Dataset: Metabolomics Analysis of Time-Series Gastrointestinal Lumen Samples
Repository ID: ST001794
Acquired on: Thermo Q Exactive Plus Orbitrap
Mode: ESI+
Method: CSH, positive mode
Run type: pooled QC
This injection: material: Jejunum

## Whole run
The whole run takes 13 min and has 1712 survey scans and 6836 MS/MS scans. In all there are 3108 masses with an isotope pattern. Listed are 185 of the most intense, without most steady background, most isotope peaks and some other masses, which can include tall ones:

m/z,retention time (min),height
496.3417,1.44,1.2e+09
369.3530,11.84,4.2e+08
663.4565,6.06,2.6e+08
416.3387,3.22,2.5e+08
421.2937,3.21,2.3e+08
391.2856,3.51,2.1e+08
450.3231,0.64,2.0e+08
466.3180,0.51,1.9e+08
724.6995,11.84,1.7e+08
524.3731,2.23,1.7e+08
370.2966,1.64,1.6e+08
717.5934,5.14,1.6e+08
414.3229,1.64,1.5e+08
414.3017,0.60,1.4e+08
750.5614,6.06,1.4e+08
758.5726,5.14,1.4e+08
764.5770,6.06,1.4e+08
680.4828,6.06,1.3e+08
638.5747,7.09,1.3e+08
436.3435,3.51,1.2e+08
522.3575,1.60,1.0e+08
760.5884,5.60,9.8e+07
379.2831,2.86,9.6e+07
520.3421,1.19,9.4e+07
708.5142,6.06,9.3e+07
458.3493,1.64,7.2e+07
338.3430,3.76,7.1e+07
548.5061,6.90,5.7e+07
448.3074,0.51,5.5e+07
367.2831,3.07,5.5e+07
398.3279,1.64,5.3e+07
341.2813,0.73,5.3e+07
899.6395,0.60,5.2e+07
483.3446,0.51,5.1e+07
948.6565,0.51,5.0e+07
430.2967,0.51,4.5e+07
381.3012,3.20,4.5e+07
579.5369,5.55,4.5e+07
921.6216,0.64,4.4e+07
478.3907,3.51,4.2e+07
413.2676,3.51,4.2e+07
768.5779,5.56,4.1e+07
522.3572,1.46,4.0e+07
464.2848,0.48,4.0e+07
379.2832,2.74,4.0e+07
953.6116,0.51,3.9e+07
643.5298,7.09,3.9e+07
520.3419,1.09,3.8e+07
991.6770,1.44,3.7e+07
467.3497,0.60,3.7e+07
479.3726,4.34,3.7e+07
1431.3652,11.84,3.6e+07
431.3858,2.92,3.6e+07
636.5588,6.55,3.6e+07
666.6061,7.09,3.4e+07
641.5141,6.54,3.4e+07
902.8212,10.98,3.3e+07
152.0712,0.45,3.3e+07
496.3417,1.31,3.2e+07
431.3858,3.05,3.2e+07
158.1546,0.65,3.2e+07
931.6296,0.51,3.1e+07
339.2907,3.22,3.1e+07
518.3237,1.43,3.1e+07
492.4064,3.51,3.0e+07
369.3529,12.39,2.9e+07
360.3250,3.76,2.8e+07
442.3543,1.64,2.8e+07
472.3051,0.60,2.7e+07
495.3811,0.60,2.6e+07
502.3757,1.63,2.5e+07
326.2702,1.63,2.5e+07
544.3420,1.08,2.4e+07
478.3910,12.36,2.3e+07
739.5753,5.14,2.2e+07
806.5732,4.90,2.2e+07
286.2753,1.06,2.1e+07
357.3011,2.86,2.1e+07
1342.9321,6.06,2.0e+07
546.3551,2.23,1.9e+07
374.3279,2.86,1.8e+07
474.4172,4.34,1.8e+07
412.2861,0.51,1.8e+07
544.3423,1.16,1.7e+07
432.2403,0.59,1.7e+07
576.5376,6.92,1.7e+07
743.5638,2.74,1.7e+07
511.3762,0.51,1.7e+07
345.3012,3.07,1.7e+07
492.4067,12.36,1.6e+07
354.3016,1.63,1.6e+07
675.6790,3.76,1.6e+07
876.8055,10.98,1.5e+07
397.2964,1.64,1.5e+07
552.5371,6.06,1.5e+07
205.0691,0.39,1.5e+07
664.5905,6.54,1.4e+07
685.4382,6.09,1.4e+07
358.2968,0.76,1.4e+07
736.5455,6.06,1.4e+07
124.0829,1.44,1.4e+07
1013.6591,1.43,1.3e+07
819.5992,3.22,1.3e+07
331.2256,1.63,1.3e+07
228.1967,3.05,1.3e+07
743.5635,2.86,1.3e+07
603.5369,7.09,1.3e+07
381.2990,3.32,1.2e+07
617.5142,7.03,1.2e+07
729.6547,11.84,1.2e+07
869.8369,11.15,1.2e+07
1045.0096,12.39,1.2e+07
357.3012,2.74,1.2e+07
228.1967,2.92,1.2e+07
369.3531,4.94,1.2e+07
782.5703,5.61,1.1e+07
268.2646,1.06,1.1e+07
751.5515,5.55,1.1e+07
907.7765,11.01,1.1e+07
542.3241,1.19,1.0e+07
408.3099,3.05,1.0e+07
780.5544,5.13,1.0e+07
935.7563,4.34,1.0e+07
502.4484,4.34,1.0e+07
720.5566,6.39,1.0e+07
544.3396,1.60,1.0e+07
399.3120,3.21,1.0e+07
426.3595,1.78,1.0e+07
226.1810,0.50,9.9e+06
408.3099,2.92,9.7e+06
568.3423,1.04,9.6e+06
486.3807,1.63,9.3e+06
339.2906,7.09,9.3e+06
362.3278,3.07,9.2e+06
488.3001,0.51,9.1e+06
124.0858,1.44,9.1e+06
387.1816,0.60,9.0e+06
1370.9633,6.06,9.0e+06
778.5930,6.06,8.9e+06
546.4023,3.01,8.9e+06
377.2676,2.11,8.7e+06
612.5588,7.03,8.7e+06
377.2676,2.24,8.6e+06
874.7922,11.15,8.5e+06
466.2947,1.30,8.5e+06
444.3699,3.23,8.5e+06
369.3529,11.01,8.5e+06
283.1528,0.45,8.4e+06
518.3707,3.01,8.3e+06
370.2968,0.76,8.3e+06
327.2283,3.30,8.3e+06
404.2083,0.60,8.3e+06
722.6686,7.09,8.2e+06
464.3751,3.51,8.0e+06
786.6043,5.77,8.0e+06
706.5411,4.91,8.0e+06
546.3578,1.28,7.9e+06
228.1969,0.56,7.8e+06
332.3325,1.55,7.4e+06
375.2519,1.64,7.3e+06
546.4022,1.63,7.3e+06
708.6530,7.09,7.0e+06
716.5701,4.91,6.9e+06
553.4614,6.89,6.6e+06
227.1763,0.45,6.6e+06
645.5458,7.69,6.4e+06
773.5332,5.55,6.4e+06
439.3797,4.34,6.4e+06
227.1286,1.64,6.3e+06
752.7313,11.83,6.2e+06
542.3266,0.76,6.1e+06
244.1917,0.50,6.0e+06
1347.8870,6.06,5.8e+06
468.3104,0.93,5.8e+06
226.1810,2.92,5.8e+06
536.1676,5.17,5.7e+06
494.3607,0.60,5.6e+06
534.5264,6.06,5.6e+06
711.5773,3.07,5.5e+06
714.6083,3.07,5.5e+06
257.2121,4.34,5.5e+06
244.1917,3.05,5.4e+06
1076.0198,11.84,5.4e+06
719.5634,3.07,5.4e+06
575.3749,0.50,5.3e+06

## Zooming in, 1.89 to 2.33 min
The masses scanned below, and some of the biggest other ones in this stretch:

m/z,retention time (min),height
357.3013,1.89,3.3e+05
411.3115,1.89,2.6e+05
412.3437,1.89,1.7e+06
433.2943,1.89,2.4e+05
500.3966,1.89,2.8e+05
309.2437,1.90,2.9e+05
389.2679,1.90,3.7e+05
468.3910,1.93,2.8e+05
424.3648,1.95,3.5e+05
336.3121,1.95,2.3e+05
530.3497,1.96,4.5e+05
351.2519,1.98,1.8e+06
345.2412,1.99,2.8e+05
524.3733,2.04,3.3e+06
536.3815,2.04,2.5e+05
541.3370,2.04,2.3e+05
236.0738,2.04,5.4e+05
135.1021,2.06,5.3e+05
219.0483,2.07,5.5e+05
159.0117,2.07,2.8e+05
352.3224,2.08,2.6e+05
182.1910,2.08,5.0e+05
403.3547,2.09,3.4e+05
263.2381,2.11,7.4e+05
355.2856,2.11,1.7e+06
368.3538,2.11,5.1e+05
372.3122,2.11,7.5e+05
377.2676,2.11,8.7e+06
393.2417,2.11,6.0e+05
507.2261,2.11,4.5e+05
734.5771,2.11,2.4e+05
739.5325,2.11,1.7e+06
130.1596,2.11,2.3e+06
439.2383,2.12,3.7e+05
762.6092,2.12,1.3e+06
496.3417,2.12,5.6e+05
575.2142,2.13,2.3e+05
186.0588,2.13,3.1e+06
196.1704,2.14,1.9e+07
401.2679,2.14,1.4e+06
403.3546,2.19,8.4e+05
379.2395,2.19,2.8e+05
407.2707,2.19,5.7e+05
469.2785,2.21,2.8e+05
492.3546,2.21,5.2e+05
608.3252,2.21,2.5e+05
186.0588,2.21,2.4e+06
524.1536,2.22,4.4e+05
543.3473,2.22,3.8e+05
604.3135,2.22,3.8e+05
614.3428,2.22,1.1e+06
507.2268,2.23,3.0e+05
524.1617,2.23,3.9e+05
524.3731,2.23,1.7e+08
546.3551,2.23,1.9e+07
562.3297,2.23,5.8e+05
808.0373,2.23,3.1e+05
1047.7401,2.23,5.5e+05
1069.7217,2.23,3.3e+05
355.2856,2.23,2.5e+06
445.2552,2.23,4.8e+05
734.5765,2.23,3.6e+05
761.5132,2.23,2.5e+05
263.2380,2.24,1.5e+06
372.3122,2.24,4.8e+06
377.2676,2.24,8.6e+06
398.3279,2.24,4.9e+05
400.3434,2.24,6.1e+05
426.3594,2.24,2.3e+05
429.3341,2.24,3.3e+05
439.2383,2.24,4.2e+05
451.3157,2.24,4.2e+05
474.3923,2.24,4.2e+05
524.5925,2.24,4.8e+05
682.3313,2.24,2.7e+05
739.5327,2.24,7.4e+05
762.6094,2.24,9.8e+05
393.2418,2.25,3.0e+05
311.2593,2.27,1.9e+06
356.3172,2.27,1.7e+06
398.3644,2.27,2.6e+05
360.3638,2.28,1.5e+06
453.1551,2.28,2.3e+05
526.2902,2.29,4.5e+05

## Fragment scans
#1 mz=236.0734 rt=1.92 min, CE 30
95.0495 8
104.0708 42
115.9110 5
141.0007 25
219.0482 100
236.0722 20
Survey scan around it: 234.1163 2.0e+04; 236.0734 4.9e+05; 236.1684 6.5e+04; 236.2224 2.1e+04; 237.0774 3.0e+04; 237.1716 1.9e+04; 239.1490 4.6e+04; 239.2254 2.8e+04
Small ions: 104.0708 C4H10NO2+, 95.0495 C6H7O+.

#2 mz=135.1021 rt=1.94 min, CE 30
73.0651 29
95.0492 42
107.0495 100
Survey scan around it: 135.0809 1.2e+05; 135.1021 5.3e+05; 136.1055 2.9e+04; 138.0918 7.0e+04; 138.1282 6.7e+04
Ion formula C6H15O3+; adduct and structure open. A better scan would help confirm this. Some main peaks are unassigned, so the spectrum may be mixed.

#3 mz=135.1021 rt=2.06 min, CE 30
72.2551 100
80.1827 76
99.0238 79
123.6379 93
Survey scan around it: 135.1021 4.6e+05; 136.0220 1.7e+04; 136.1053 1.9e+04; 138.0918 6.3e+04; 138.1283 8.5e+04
Ion formula C6H15O3+; adduct and structure open. A better scan would help confirm this. Some main peaks are unassigned, so the spectrum may be mixed.

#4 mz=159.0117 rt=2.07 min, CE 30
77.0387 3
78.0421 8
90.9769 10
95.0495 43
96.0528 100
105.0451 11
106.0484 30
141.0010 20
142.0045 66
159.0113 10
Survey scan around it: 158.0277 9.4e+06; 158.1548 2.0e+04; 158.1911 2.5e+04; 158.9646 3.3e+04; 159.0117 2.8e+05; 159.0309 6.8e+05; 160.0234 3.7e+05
Ion formula C6H7O3S+; adduct and structure open. Some main peaks are unassigned, so the spectrum may be mixed. The spectrum may be mixed.

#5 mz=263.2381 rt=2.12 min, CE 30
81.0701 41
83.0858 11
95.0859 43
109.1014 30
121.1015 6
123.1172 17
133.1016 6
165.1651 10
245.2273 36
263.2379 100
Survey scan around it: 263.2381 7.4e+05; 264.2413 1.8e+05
Ion formula C18H31O+; adduct and structure open. Likely class: Fatty Acyls.
Fragment ions: 81.0701 C6H9+ | 83.0858 C6H11+ | 95.0859 C7H11+ | 109.1014 C8H13+ | 121.1015 C9H13+ | 123.1172 C9H15+ | 133.1016 C10H13+ | 165.1651 C12H21+ | 245.2273 C18H29+ | 263.2379 precursor

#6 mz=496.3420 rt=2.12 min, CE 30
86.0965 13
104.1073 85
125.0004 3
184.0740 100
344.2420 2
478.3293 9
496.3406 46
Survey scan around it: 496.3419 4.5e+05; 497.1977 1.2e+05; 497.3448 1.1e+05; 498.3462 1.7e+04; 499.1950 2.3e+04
[M+H]+ of LPC 16:0, C24H50NO7P (rule-based lipid annotation).
Fragment ions: 86.0965 C5H12N+ | 104.1073 C5H14NO+ | 184.0740 C5H15NO4P+ | 496.3406 precursor

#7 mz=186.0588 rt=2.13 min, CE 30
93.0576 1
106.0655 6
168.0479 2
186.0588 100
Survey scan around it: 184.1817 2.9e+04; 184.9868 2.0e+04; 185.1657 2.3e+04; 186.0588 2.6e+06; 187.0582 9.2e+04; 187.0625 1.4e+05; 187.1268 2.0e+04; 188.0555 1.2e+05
Ion formula probably C8H12NO2S+. This spectrum alone may not be enough to confirm it.
Fragment ions: 93.0576 C6H7N+• | 106.0655 C7H8N+ | 168.0479 C8H10NOS+ | 186.0588 precursor

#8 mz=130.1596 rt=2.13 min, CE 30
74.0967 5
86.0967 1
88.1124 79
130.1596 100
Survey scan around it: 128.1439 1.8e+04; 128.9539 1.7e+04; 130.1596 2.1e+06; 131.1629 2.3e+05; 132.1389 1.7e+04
Ion formula C8H20N+; adduct and structure open. Likely class: Organonitrogen compounds.
Fragment ions: 74.0967 C4H12N+ | 88.1124 C5H14N+ | 130.1596 precursor

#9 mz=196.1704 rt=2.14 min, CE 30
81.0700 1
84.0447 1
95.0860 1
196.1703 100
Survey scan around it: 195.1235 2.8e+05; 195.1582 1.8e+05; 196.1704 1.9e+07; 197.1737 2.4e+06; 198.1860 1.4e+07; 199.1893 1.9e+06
Ion formula C12H22NO+; adduct and structure open.
Fragment ions: 81.0700 C6H9+ | 84.0447 C4H6NO+ | 95.0860 C7H11+ | 196.1703 precursor

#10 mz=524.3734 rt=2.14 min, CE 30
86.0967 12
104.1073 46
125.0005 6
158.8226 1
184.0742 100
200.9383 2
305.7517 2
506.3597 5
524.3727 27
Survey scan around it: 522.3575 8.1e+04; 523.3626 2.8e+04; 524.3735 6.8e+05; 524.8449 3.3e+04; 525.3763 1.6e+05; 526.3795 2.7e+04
lysophosphatidylcholine; LPC 18:0; C26H54NO7P; [M+H]+. The spectrum gives chain length, not branching or attachment site.
Fragment ions: 86.0967 C5H12N+ | 104.1073 C5H14NO+ | 125.0005 C2H6O4P+ | 184.0742 C5H15NO4P+ | 524.3727 precursor

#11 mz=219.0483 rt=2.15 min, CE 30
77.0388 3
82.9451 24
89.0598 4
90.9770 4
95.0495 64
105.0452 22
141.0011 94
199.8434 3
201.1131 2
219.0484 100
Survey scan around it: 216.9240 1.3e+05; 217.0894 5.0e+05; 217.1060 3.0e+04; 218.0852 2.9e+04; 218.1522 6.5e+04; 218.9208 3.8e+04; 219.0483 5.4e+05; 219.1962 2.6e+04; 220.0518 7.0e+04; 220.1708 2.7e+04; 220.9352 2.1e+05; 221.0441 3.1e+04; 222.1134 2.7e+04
Likely Diphenylsulfone, O=S(=O)(c1ccccc1)c1ccccc1 (C12H10O2S, [M+H]+). Likely class: Benzene and substituted derivatives.
Chance of each structure for C12H10O2S [M+H]+: Diphenylsulfone, O=S(=O)(c1ccccc1)c1ccccc1 (88%) | not listed (12%)
Fragment ions: 95.0495 C6H7O+ | 141.0011 C6H5O2S+ (*S(=O)(=O)c1ccccc1) | 219.0484 precursor

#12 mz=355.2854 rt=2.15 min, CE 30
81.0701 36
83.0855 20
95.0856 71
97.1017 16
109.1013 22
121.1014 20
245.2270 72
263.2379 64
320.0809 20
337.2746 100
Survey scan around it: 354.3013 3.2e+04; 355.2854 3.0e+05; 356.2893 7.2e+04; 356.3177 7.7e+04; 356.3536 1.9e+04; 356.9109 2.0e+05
Ion C21H39O4+, likely [M+H]+ of C21H38O4; structure open.
Fragment ions: 81.0701 C6H9+ | 83.0855 C6H11+ | 95.0856 C7H11+ | 97.1017 C7H13+ | 109.1013 C8H13+ | 121.1014 C9H13+ | 245.2270 C18H29+ | 263.2379 C18H31O+ | 337.2746 C21H37O3+

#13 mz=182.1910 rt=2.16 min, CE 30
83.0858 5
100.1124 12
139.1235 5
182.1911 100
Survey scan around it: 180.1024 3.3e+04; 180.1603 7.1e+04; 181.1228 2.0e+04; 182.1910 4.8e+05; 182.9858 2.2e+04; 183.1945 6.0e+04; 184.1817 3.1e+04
Ion formula C12H24N+; adduct and structure open.
Fragment ions: 83.0858 C6H11+ | 100.1124 C6H14N+ | 182.1911 precursor

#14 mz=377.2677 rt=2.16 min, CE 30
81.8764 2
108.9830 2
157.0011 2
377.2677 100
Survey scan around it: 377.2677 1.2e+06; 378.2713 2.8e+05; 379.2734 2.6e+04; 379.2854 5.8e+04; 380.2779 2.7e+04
Appears at about the same time as scan 12, and the two masses fit one molecule, C21H38O4, as [M+H]+ there and [M+Na]+ here. So this ion is probably C21H38NaO4+.

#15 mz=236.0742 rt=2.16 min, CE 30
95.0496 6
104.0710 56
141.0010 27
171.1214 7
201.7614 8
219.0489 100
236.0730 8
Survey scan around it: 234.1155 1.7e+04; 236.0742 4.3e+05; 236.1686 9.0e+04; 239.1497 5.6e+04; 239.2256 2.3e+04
Ion formula probably C12H14NO2S+. Another ion of the same compound would help confirm this.
Fragment ions: 95.0496 C6H7O+ | 141.0010 C6H5O2S+ | 219.0489 C12H11O2S+ | 236.0730 precursor

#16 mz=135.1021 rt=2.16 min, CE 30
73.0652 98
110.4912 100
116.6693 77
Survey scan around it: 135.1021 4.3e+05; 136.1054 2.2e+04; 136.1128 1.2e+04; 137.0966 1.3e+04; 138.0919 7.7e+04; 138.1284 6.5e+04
Ion formula C6H15O3+; adduct and structure open. A better scan would help confirm this. Some main peaks are unassigned, so the spectrum may be mixed.

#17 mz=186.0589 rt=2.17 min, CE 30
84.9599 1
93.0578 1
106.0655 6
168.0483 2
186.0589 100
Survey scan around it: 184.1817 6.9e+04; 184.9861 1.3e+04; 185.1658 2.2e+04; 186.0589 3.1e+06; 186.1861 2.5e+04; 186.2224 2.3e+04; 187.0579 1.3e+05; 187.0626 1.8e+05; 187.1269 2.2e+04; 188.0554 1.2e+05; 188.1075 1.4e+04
Ion formula probably C8H12NO2S+. This spectrum alone may not be enough to confirm it.
Fragment ions: 93.0578 C6H7N+• | 106.0655 C7H8N+ | 168.0483 C8H10NOS+ | 186.0589 precursor

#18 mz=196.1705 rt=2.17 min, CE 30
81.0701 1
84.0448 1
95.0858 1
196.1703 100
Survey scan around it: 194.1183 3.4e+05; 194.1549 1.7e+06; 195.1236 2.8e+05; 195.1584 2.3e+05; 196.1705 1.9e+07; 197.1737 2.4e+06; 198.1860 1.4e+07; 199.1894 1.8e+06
Ion formula C12H22NO+; adduct and structure open.
Fragment ions: 81.0701 C6H9+ | 84.0448 C4H6NO+ | 95.0858 C7H11+ | 196.1703 precursor

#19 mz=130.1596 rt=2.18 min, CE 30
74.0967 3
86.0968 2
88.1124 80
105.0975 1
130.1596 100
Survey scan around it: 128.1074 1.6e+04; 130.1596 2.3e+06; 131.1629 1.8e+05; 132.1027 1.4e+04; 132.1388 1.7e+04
Ion formula C8H20N+; adduct and structure open. Likely class: Organonitrogen compounds.
Fragment ions: 74.0967 C4H12N+ | 88.1124 C5H14N+ | 130.1596 precursor

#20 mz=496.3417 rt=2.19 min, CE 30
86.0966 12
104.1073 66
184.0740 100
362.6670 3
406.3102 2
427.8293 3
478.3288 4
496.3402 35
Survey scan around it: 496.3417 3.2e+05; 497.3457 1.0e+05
LPC 16:0, C24H50NO7P, [M+H]+; lysophosphatidylcholine by its class-specific fragments.
Fragment ions: 86.0966 C5H12N+ | 104.1073 C5H14NO+ | 184.0740 C5H15NO4P+ | 496.3402 precursor

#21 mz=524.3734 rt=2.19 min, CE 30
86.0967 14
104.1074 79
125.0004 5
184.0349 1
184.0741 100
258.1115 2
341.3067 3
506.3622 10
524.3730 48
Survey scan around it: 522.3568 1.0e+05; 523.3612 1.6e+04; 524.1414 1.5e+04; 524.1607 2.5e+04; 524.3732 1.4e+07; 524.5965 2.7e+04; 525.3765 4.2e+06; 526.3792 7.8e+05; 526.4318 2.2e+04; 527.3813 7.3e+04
[M+H]+ of LPC 18:0, C26H54NO7P (rule-based lipid annotation).
Fragment ions: 86.0967 C5H12N+ | 104.1074 C5H14NO+ | 125.0004 C2H6O4P+ | 184.0741 C5H15NO4P+ | 506.3622 C26H53NO6P+ | 524.3730 precursor

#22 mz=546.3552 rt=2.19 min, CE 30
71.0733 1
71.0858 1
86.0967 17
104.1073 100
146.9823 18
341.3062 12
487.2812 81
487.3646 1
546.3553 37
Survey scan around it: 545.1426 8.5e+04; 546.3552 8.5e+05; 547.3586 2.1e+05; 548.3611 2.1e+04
Comes out with scan 10, and together they fit one molecule, C26H54NO7P, as [M+H]+ there and [M+Na]+ here. [M+Na]+ of LPC 18:0, C26H54NO7P; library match, given at the level the spectrum supports. (lysophosphatidylcholine).
Fragment ions: 86.0967 C5H12N+ | 104.1073 C5H14NO+ | 146.9823 C2H5NaO4P+ | 341.3062 C21H41O3+ | 487.2812 C23H45NaO7P+ | 546.3553 precursor

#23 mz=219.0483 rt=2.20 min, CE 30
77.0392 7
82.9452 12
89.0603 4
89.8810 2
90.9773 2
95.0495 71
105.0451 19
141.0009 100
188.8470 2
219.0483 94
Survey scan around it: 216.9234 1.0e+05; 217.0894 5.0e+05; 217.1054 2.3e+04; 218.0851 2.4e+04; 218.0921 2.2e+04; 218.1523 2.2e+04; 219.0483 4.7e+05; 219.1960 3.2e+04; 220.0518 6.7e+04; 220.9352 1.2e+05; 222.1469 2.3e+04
Ion formula C12H11O2S+; adduct and structure open. Likely class: Benzene and substituted derivatives.
Fragment ions: 77.0392 C6H5+ | 95.0495 C6H7O+ | 141.0009 C6H5O2S+ | 219.0483 precursor

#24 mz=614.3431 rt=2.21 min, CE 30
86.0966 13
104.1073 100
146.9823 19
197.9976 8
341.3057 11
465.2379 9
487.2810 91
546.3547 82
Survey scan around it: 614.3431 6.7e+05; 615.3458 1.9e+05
Small ions: 104.1073 C5H14NO+, 86.0966 C5H12N+. Possible markers: 104.1073 (choline).

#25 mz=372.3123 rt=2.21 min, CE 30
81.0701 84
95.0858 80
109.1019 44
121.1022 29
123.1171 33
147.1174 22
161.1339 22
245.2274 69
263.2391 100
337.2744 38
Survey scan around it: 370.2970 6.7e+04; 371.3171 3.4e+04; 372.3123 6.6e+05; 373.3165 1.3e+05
[M+NH4]+ of MG 18:2, C21H38O4; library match, given at the level the spectrum supports. Class: monoacylglycerol.
Fragment ions: 81.0701 C6H9+ | 95.0858 C7H11+ | 109.1019 C8H13+ | 121.1022 C9H13+ | 123.1171 C9H15+ | 147.1174 C11H15+ | 161.1339 C12H17+ | 245.2274 C18H29+ | 337.2744 C21H37O3+

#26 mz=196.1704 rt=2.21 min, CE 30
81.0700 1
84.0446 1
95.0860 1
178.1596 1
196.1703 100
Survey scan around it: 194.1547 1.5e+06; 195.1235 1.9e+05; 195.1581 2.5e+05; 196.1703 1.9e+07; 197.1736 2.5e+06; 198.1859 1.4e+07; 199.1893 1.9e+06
Ion formula C12H22NO+; adduct and structure open.
Fragment ions: 81.0700 C6H9+ | 84.0446 C4H6NO+ | 95.0860 C7H11+ | 178.1596 C12H20N+ | 196.1703 precursor

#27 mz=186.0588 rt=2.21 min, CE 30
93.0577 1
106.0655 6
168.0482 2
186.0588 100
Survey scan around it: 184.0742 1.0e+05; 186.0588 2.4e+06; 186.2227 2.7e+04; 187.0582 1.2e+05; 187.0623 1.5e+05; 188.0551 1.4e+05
Ion formula probably C8H12NO2S+. This spectrum alone may not be enough to confirm it.
Fragment ions: 93.0577 C6H7N+• | 106.0655 C7H8N+ | 168.0482 C8H10NOS+ | 186.0588 precursor

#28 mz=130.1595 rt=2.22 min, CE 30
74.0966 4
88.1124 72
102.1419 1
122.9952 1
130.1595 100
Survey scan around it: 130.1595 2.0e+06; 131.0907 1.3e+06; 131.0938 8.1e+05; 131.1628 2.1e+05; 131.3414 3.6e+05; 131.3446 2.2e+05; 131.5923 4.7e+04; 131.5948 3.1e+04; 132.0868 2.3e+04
Ion formula C8H20N+; adduct and structure open. Likely class: Organonitrogen compounds.
Fragment ions: 74.0966 C4H12N+ | 88.1124 C5H14N+ | 130.1595 precursor

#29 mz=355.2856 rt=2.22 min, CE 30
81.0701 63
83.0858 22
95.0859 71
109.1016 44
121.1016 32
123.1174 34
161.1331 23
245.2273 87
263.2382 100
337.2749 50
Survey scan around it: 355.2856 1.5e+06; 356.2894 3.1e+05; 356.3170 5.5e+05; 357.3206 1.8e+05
Appears at about the same time as scan 25, and together they fit one molecule, C21H38O4, as [M+NH4]+ there and [M+H]+ here. That would make the ion C21H39O4+.
Fragment ions: 81.0701 C6H9+ | 83.0858 C6H11+ | 95.0859 C7H11+ | 109.1016 C8H13+ | 121.1016 C9H13+ | 123.1174 C9H15+ | 161.1331 C12H17+ | 245.2273 C18H29+ | 263.2382 C18H31O+ | 337.2749 C21H37O3+

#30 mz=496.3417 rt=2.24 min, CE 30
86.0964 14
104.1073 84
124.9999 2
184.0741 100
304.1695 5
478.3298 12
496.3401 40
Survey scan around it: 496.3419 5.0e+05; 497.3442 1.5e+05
[M+H]+ of LPC 16:0, C24H50NO7P (rule-based lipid annotation). The spectrum gives chain length, not branching or attachment site.
Fragment ions: 86.0964 C5H12N+ | 104.1073 C5H14NO+ | 184.0741 C5H15NO4P+ | 478.3298 C24H49NO6P+ | 496.3401 precursor

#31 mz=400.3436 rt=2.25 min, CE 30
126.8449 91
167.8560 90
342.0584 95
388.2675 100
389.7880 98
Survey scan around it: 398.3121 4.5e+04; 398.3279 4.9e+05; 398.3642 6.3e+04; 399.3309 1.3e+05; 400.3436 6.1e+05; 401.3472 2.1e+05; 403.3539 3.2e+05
Ion formula probably C23H46NO4+. Some main peaks are unassigned, so the spectrum may be mixed.

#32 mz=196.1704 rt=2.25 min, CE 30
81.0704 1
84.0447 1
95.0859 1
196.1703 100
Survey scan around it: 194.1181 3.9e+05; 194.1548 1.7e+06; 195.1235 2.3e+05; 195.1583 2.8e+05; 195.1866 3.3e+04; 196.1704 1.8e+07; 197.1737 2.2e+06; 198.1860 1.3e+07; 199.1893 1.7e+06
Ion formula C12H22NO+; adduct and structure open.
Fragment ions: 81.0704 C6H9+ | 84.0447 C4H6NO+ | 95.0859 C7H11+ | 196.1703 precursor

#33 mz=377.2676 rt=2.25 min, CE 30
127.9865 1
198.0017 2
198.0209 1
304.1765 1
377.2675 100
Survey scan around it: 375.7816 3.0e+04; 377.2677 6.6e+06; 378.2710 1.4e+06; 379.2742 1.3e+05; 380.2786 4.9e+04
Elutes with scan 25, and together they fit one molecule, C21H38O4, as [M+NH4]+ there and [M+Na]+ here. So this ion is probably C21H38NaO4+.

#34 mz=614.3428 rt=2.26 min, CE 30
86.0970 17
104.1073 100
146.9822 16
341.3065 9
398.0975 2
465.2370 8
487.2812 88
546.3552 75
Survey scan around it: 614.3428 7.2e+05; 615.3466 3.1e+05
Small ions: 104.1073 C5H14NO+, 86.0970 C5H12N+. Possible markers: 104.1073 (choline), 86.0970 (leucine or isoleucine immonium).

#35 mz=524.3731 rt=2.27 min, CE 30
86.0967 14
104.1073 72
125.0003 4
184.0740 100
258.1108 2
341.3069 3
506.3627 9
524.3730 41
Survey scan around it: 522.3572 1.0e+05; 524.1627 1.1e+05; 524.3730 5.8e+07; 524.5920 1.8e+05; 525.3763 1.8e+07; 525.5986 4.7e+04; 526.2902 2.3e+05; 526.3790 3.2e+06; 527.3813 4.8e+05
[M+H]+ of LPC 18:0, C26H54NO7P (rule-based lipid annotation).
Fragment ions: 86.0967 C5H12N+ | 104.1073 C5H14NO+ | 125.0003 C2H6O4P+ | 184.0740 C5H15NO4P+ | 506.3627 C26H53NO6P+ | 524.3730 precursor

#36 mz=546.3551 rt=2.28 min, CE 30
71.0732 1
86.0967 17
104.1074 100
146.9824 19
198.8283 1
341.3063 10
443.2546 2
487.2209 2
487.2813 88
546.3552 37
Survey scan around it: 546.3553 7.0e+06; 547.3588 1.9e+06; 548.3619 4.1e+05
Appears at about the same time as scan 10, and together they fit one molecule, C26H54NO7P, as [M+H]+ there and [M+Na]+ here. [M+Na]+ of LPC 18:0, C26H54NO7P; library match, given at the level the spectrum supports. (lysophosphatidylcholine).
Fragment ions: 86.0967 C5H12N+ | 104.1074 C5H14NO+ | 146.9824 C2H5NaO4P+ | 341.3063 C21H41O3+ | 443.2546 C21H41NaO6P+ | 487.2813 C23H45NaO7P+ | 546.3552 precursor

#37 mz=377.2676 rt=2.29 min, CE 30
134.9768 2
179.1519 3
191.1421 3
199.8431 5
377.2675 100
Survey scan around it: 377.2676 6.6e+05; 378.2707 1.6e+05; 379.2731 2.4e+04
Elutes with scan 25, and the two masses fit one molecule, C21H38O4, as [M+NH4]+ there and [M+Na]+ here. So this ion is probably C21H38NaO4+.

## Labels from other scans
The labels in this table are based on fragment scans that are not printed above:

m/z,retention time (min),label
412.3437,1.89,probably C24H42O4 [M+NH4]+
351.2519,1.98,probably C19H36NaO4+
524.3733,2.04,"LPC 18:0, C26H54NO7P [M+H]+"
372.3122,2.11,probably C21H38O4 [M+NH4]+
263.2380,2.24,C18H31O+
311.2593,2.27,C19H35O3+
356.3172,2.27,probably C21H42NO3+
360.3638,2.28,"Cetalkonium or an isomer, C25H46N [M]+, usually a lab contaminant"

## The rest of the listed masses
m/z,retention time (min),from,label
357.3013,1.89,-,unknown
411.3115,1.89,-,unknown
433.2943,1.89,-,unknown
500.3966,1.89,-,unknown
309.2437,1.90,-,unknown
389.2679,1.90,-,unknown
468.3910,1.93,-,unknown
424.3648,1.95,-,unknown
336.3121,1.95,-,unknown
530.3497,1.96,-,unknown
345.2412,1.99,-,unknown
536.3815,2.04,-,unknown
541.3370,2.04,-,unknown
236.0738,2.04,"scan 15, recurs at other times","tentatively C12H14NO2S+ (perhaps background, or a peak's tail)"
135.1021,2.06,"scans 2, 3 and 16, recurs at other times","probably C6H15O3+ (the spectrum may be mixed) (perhaps background, or a peak's tail)"
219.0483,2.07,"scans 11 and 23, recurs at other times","likely Diphenylsulfone, C12H10O2S [M+H]+, usually a lab contaminant (perhaps background, or a peak's tail)"
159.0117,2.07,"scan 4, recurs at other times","probably C6H7O3S+ (the spectrum may be mixed) (perhaps background, or a peak's tail)"
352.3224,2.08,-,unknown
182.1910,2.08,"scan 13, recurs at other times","C12H24N+ (perhaps background, or a peak's tail)"
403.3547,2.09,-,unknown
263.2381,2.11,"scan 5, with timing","C18H31O+, probably an in-source fragment of the molecule that gives 355.2856 (C21H38O4)"
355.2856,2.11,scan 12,probably C21H38O4 [M+H]+
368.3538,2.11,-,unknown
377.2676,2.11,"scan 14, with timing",probably [M+Na]+ of the molecule that gives 355.2856 (C21H38O4)
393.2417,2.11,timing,probably [M+K]+ of the molecule that gives 355.2856 (C21H38O4)
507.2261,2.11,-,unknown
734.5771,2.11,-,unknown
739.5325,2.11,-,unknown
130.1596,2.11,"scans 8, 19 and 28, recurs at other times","C8H20N+ (perhaps background, or a peak's tail)"
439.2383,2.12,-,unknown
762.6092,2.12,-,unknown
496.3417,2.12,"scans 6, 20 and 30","LPC 16:0, C24H50NO7P [M+H]+"
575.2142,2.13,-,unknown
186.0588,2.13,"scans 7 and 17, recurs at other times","tentatively C8H12NO2S+ (perhaps background, or a peak's tail)"
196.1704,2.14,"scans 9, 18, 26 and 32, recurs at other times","C12H22NO+ (perhaps background, or a peak's tail)"
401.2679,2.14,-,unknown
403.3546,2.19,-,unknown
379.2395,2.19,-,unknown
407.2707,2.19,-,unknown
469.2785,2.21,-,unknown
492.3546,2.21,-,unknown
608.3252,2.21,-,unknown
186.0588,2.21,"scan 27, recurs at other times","tentatively C8H12NO2S+ (perhaps background, or a peak's tail)"
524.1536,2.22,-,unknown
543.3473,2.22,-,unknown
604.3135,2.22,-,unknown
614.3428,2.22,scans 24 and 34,unknown
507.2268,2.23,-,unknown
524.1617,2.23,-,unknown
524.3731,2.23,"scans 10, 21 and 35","LPC 18:0, C26H54NO7P [M+H]+"
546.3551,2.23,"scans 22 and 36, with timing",probably [M+Na]+ of the molecule that gives 524.3731 (LPC 18:0)
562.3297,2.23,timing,probably [M+K]+ of the molecule that gives 524.3731 (LPC 18:0)
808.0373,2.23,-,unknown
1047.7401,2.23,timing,probably [2M+H]+ of the molecule that gives 524.3731 (LPC 18:0)
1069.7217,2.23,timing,probably [2M+Na]+ of the molecule that gives 524.3731 (LPC 18:0)
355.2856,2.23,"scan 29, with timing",probably [M+H]+ of the molecule that gives 372.3122 (putatively MG 18:2)
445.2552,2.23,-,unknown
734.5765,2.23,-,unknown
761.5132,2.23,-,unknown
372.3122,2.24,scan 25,"putatively MG 18:2, C21H38O4 [M+NH4]+"
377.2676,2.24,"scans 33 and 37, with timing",probably [M+Na]+ of the molecule that gives 372.3122 (putatively MG 18:2)
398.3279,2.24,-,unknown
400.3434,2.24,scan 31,tentatively C23H46NO4+ (the spectrum may be mixed)
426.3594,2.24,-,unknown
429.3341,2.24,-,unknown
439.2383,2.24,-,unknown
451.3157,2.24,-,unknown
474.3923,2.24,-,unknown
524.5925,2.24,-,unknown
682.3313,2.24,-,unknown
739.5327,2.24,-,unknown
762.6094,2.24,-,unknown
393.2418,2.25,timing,probably [M+K]+ of the molecule that gives 372.3122 (putatively MG 18:2)
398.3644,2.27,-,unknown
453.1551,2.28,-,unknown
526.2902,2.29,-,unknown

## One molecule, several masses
- At 2.11 min, 4 masses probably come from one molecule, C21H38O4: 355.2856 [M+H]+, 377.2676 [M+Na]+, 393.2417 [M+K]+ and 263.2381 fragment.
- At 2.23 min, 5 masses probably come from one molecule, LPC 18:0 (C26H54NO7P): 524.3731 [M+H]+, 546.3551 [M+Na]+, 562.3297 [M+K]+, 1047.7401 [2M+H]+ and 1069.7217 [2M+Na]+.
- At 2.24 min, 4 masses probably come from one molecule, putatively MG 18:2 (C21H38O4): 372.3122 [M+NH4]+, 355.2856 [M+H]+, 377.2676 [M+Na]+ and 393.2418 [M+K]+.